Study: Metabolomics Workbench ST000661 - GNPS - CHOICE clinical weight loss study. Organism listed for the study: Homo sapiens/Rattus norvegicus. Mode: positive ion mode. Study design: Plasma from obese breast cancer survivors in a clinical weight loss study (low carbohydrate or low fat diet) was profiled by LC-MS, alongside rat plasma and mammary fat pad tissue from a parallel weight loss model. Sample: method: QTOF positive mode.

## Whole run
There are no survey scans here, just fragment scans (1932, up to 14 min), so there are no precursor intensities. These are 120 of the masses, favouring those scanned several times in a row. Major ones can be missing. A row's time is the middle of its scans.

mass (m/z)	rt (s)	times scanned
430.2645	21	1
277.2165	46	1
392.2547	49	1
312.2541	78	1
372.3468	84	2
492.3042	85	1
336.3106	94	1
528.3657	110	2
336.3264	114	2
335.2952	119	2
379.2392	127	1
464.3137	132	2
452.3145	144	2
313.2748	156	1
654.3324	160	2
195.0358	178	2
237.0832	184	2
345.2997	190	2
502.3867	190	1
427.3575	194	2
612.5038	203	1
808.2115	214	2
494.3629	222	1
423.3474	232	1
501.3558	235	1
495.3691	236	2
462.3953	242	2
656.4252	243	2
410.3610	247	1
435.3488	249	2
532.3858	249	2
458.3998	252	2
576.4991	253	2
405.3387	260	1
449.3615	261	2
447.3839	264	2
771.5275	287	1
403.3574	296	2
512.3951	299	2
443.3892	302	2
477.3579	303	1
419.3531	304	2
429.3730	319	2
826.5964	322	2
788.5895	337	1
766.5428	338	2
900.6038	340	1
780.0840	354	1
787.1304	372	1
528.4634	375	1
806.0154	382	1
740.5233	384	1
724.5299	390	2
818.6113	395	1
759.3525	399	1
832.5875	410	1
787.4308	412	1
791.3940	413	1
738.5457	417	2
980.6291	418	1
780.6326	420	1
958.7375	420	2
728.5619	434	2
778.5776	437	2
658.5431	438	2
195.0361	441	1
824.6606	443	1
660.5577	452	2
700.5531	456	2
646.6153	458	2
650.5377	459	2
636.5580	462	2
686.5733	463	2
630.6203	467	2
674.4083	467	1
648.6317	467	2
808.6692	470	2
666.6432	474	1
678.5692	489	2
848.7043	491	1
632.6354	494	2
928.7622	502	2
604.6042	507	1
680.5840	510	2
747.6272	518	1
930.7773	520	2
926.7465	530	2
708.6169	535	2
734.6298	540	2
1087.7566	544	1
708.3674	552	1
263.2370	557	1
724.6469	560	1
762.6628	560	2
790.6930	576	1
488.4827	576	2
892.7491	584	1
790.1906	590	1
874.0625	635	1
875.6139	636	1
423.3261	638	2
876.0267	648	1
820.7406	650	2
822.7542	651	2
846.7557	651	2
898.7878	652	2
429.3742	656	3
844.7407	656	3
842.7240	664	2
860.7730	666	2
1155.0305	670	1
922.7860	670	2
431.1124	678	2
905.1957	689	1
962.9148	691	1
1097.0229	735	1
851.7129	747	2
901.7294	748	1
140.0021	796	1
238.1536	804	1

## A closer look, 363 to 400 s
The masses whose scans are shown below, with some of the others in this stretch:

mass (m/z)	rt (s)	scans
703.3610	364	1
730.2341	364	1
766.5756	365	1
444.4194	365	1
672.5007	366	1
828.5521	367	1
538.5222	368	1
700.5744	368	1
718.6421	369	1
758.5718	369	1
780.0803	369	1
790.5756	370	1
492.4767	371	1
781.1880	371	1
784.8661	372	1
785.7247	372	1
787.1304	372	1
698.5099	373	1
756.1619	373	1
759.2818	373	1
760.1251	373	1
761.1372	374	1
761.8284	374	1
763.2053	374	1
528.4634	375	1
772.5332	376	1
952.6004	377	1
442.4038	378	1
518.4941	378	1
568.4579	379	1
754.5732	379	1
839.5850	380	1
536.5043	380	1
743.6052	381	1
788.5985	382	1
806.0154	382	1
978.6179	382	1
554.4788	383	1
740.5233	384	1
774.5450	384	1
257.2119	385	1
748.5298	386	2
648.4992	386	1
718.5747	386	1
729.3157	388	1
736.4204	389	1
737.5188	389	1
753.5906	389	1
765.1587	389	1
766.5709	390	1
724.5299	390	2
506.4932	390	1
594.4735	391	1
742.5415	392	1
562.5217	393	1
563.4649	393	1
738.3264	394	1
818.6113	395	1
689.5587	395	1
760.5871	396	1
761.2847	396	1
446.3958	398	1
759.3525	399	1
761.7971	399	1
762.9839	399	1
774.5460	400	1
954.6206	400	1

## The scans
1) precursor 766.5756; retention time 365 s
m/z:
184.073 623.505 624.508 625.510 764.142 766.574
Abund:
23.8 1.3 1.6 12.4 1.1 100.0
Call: Level 3: PC O-36:5 | C44H80NO7P | [M+H]+. Sum composition; the individual chains are not resolved.
Peaks:
766.574: C44H81NO7P+ (precursor)
184.073: C5H15NO4P+

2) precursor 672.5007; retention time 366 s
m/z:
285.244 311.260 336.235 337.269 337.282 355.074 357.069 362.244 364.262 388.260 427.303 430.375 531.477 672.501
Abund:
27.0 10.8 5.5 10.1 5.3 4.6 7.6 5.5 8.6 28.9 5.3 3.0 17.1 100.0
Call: Ion formula C37H71NO7P+; adduct and structure open.

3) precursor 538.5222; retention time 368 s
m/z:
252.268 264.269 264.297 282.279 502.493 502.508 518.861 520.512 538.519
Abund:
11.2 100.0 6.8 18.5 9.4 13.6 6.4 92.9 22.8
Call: Fragments are those of a ceramide. Mass fits Cer 18:1;O2/16:0, C34H67NO3, as [M+H]+.
Peaks:
538.519: C34H68NO3+ (precursor)
520.512: C34H66NO2+ (loss of H2O)
282.279: C18H36NO+
264.269: C18H34N+

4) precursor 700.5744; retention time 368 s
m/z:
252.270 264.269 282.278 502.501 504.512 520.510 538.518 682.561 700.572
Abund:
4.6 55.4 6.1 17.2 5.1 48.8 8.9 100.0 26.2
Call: Level 3: HexCer 18:1;O2/16:0 | C40H77NO8 | [M+H]+.
Peaks:
700.572: C40H78NO8+ (precursor)
682.561: C40H76NO7+ (loss of H2O)
520.510: C34H66NO2+
502.501: C34H64NO+
264.269: C18H34N+
252.270: C17H34N+

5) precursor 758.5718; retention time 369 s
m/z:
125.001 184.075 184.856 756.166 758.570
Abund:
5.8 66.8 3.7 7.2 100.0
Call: Lipid: PC 34:2 (C42H80NO8P, [M+H]+).
Peaks:
758.570: C42H81NO8P+ (precursor)
184.075: C5H15NO4P+
125.001: C2H6O4P+

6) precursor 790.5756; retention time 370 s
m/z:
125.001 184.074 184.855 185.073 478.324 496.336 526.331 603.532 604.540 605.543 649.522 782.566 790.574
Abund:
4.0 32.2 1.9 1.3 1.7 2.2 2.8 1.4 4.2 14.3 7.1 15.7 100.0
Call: ether phosphatidylcholine; PC O-38:7; C46H80NO7P; [M+H]+.
Peaks:
790.574: C46H81NO7P+ (precursor)
649.522: C43H69O4+
526.331: C28H49NO6P+
184.074: C5H15NO4P+
125.001: C2H6O4P+

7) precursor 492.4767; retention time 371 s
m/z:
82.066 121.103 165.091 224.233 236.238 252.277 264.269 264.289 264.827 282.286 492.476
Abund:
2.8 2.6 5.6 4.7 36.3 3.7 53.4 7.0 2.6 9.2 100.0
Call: [M+H-H2O]+ of Cer 32:1;O2, C32H63NO3 (rule-based lipid annotation).
Peaks:
492.476: C32H62NO2+ (precursor)
264.269: C18H34N+
236.238: C16H30N+
165.091: C10H13O2+
82.066: C5H8N+

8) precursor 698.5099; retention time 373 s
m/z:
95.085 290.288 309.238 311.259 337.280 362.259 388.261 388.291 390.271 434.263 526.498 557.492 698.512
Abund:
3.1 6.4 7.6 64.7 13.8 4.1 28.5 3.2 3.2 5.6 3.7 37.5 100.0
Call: Tentatively the lipid PE O-34:4 (C39H72NO7P, [M+H]+).
Peaks:
698.512: C39H73NO7P+ (precursor)
557.492: C37H65O3+
526.498: C36H64NO+
388.261: C20H39NO4P+
311.259: C19H35O3+
95.085: C7H11+

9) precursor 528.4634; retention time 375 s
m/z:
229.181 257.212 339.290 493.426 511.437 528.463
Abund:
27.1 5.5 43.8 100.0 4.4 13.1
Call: [M+NH4]+ of DG 10:0_18:1, C31H58O5 (rule-based lipid annotation).
Peaks:
528.463: C31H62NO5+ (precursor)
511.437: C31H59O5+ (loss of NH3)
493.426: C31H57O4+ (loss of H2O + NH3)
339.290: C21H39O3+
257.212: C15H29O3+
229.181: C13H25O3+

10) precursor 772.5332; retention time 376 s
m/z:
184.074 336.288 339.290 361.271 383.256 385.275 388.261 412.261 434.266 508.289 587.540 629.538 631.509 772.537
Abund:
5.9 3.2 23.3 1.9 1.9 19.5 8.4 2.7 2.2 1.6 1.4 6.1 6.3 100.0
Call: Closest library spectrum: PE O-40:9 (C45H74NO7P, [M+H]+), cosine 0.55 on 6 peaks; too weak to name it.

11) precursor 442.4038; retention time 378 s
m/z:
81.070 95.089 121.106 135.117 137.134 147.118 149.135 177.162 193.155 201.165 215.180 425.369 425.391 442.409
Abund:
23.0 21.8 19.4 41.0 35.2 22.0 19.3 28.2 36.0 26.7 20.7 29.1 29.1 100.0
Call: Fragments with one fitting formula: 147.118 C11H15+, 137.134 C10H17+, 135.117 C10H15+, 81.070 C6H9+.

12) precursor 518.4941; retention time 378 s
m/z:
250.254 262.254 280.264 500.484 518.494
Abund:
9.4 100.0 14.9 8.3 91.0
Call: Ion formula C34H64NO2+; adduct and structure open.
Peaks:
518.494: C34H64NO2+ (precursor)
500.484: C34H62NO+ (loss of H2O)
280.264: C18H34NO+
262.254: C18H32N+
250.254: C17H32N+

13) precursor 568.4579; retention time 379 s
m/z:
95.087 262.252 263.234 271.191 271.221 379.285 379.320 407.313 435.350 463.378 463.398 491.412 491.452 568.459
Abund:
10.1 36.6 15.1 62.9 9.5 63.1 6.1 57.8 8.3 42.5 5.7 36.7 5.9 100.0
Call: Lipid: TG 30:2 (C33H58O6, [M+NH4]+).
Peaks:
568.459: C33H62NO6+ (precursor)
491.412: C31H55O4+ (loss of C2H7NO2)
463.378: C29H51O4+
435.350: C27H47O4+
379.320: C24H43O3+
379.285: C23H39O4+
271.191: C15H27O4+
95.087: C7H11+

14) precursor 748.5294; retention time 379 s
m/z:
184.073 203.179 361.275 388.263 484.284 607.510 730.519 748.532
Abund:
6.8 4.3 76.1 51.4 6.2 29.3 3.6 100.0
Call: Ion formula C43H75NO7P+; adduct and structure open. Likely class: Glycerophospholipids.
Peaks:
748.532: C43H75NO7P+ (precursor)
730.519: C43H73NO6P+ (loss of H2O)
607.510: C41H67O3+
484.284: C25H43NO6P+
388.263: C20H39NO4P+
361.275: C23H37O3+
203.179: C15H23+
184.073: C5H15NO4P+

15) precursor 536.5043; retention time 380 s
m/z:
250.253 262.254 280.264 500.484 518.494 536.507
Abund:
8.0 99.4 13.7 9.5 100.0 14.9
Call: Ion C34H66NO3+, likely [M+H]+ of C34H65NO3; structure open. Likely class: Sphingolipids.
Peaks:
536.507: C34H66NO3+ (precursor)
518.494: C34H64NO2+ (loss of H2O)
500.484: C34H62NO+ (loss of 2 H2O)
280.264: C18H34NO+
262.254: C18H32N+
250.253: C17H32N+

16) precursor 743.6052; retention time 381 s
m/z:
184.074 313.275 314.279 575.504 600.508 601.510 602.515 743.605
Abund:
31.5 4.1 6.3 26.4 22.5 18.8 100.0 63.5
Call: Ion C42H84N2O6P+, likely [M+H]+ of C42H83N2O6P; structure open.
Peaks:
743.605: C42H84N2O6P+ (precursor)
313.275: C19H37O3+
184.074: C5H15NO4P+

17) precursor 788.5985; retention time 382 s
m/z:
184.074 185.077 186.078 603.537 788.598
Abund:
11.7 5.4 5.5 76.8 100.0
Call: Best ion formula, uncertain: C47H83NO6P+. Another ion of the same compound would help confirm this.

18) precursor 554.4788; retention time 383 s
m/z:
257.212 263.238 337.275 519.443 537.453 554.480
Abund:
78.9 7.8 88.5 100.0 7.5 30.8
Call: Fragments are those of a diacylglycerol. Mass fits DG 12:0_18:2, C33H60O5, as [M+NH4]+. Double-bond positions are not determined.
Peaks:
554.480: C33H64NO5+ (precursor)
537.453: C33H61O5+ (loss of NH3)
519.443: C33H59O4+ (loss of H2O + NH3)
337.275: C21H37O3+
263.238: C18H31O+
257.212: C15H29O3+

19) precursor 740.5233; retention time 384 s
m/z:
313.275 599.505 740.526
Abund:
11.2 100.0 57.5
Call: Ion formula C41H75NO8P+; adduct and structure open. Likely class: Glycerophospholipids.
Peaks:
740.526: C41H75NO8P+ (precursor)
599.505: C39H67O4+
313.275: C19H37O3+

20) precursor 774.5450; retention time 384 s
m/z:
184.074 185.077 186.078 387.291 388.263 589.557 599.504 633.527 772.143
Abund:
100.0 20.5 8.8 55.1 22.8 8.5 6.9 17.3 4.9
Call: Ion formula C45H77NO7P+; adduct and structure open. Likely class: Glycerophospholipids.
Peaks:
633.527: C43H69O3+
599.504: C39H67O4+
589.557: C39H73O3+
387.291: C25H39O3+
184.074: C5H15NO4P+

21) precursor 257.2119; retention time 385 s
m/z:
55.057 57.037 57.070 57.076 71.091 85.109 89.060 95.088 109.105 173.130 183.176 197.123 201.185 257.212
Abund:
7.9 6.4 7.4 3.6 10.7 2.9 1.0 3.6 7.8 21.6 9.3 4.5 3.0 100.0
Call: Ion C15H29O3+, likely [M+H]+ of C15H28O3; structure open.

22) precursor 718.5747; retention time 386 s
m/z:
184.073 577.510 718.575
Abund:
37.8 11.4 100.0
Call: ether phosphatidylcholine; PC O-32:1; C40H80NO7P; [M+H]+.
Peaks:
718.575: C40H81NO7P+ (precursor)
184.073: C5H15NO4P+

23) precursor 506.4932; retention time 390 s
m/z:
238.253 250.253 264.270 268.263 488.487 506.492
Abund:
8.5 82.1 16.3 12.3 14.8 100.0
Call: Ion C33H64NO2+, likely [M+H-H2O]+ of C33H65NO3; structure open. Likely class: Sphingolipids.
Peaks:
506.492: C33H64NO2+ (precursor)
268.263: C17H34NO+
264.270: C18H34N+
250.253: C17H32N+
238.253: C16H32N+

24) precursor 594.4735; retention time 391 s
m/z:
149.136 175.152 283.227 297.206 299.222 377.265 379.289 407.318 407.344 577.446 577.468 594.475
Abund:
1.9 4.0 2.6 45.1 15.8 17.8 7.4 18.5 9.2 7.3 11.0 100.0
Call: Best ion formula, uncertain: C35H64NO6+.
Peaks:
594.475: C35H64NO6+ (precursor)
577.446: C35H61O6+ (loss of NH3)
407.318: C25H43O4+
299.222: C17H31O4+
297.206: C17H29O4+
283.227: C17H31O3+

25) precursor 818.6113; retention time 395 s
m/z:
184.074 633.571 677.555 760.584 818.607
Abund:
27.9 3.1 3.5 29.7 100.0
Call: ether phosphatidylcholine; PC O-40:7; C48H84NO7P; [M+H]+.
Peaks:
818.607: C48H85NO7P+ (precursor)
677.555: C45H73O4+
184.074: C5H15NO4P+

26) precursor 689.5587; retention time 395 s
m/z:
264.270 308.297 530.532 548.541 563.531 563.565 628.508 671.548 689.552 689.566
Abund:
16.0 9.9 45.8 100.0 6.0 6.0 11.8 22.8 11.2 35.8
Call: Ion C38H78N2O6P+, likely [M+H]+ of C38H77N2O6P; structure open. Likely class: Organic phosphoric acids and derivatives.
Peaks:
689.566: C38H78N2O6P+ (precursor)
671.548: C38H76N2O5P+ (loss of H2O)
628.508: C36H71NO5P+ (loss of C2H7NO)
548.541: C36H70NO2+
530.532: C36H68NO+
308.297: C20H38NO+
264.270: C18H34N+

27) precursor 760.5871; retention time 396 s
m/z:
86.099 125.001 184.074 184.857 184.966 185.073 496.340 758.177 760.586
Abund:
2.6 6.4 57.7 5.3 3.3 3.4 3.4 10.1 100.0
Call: Fragments are those of a phosphatidylcholine. Mass fits PC 34:1, C42H82NO8P, as [M+H]+.
Peaks:
760.586: C42H83NO8P+ (precursor)
496.340: C24H51NO7P+
184.074: C5H15NO4P+
125.001: C2H6O4P+

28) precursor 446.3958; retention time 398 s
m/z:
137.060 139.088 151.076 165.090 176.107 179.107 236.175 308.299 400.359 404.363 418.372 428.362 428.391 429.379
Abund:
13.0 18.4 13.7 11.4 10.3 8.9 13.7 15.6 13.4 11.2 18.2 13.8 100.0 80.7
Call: Fragments with one fitting formula: 151.076 C9H11O2+.

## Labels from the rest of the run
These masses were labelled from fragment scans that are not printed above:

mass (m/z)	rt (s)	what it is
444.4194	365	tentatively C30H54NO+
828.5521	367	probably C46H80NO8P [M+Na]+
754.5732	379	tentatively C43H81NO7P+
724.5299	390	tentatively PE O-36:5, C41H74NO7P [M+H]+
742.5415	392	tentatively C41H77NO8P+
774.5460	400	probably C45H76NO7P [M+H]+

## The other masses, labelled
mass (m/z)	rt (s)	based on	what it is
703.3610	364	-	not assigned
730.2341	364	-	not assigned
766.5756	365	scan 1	PC O-36:5, C44H80NO7P [M+H]+
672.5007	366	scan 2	probably C37H71NO7P+
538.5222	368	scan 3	Cer 18:1;O2/16:0, C34H67NO3 [M+H]+
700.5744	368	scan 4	HexCer 18:1;O2/16:0, C40H77NO8 [M+H]+
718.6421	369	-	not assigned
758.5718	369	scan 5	PC 34:2, C42H80NO8P [M+H]+
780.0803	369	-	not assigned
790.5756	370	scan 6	PC O-38:7, C46H80NO7P [M+H]+
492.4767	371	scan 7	Cer 32:1;O2, C32H63NO3 [M+H-H2O]+
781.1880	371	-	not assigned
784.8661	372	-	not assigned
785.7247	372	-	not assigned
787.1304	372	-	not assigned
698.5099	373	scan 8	tentatively PE O-34:4, C39H72NO7P [M+H]+
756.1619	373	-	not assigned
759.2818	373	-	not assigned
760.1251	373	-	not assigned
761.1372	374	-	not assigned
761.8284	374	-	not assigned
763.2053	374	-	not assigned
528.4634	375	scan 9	DG 10:0_18:1, C31H58O5 [M+NH4]+
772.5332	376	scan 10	not assigned
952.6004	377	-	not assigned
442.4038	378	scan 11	not assigned
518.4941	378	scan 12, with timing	probably [M+H-H2O]+ of the molecule that gives 536.5043 (C34H65NO3)
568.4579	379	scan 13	TG 30:2, C33H58O6 [M+NH4]+
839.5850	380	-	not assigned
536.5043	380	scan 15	probably C34H65NO3 [M+H]+
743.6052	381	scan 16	probably C42H83N2O6P [M+H]+
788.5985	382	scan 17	tentatively C47H83NO6P+
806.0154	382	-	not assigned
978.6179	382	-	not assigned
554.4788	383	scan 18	DG 12:0_18:2, C33H60O5 [M+NH4]+
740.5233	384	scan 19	C41H75NO8P+
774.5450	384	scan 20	C45H77NO7P+
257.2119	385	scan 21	probably C15H28O3 [M+H]+
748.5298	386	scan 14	C43H75NO7P+
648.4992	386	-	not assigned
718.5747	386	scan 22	PC O-32:1, C40H80NO7P [M+H]+
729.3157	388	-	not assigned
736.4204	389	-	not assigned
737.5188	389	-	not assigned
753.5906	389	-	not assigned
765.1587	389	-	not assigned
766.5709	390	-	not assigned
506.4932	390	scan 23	probably C33H65NO3 [M+H-H2O]+
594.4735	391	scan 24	tentatively C35H64NO6+
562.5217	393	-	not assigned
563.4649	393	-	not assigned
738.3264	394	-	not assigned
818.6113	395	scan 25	PC O-40:7, C48H84NO7P [M+H]+
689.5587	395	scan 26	probably C38H77N2O6P [M+H]+
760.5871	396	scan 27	PC 34:1, C42H82NO8P [M+H]+
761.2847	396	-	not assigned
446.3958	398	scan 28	not assigned
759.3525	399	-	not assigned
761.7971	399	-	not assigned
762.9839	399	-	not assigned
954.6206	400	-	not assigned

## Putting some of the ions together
- At 380 s, 2 masses probably come from one molecule, C34H65NO3: 536.5043 [M+H]+ and 518.4941 [M+H-H2O]+.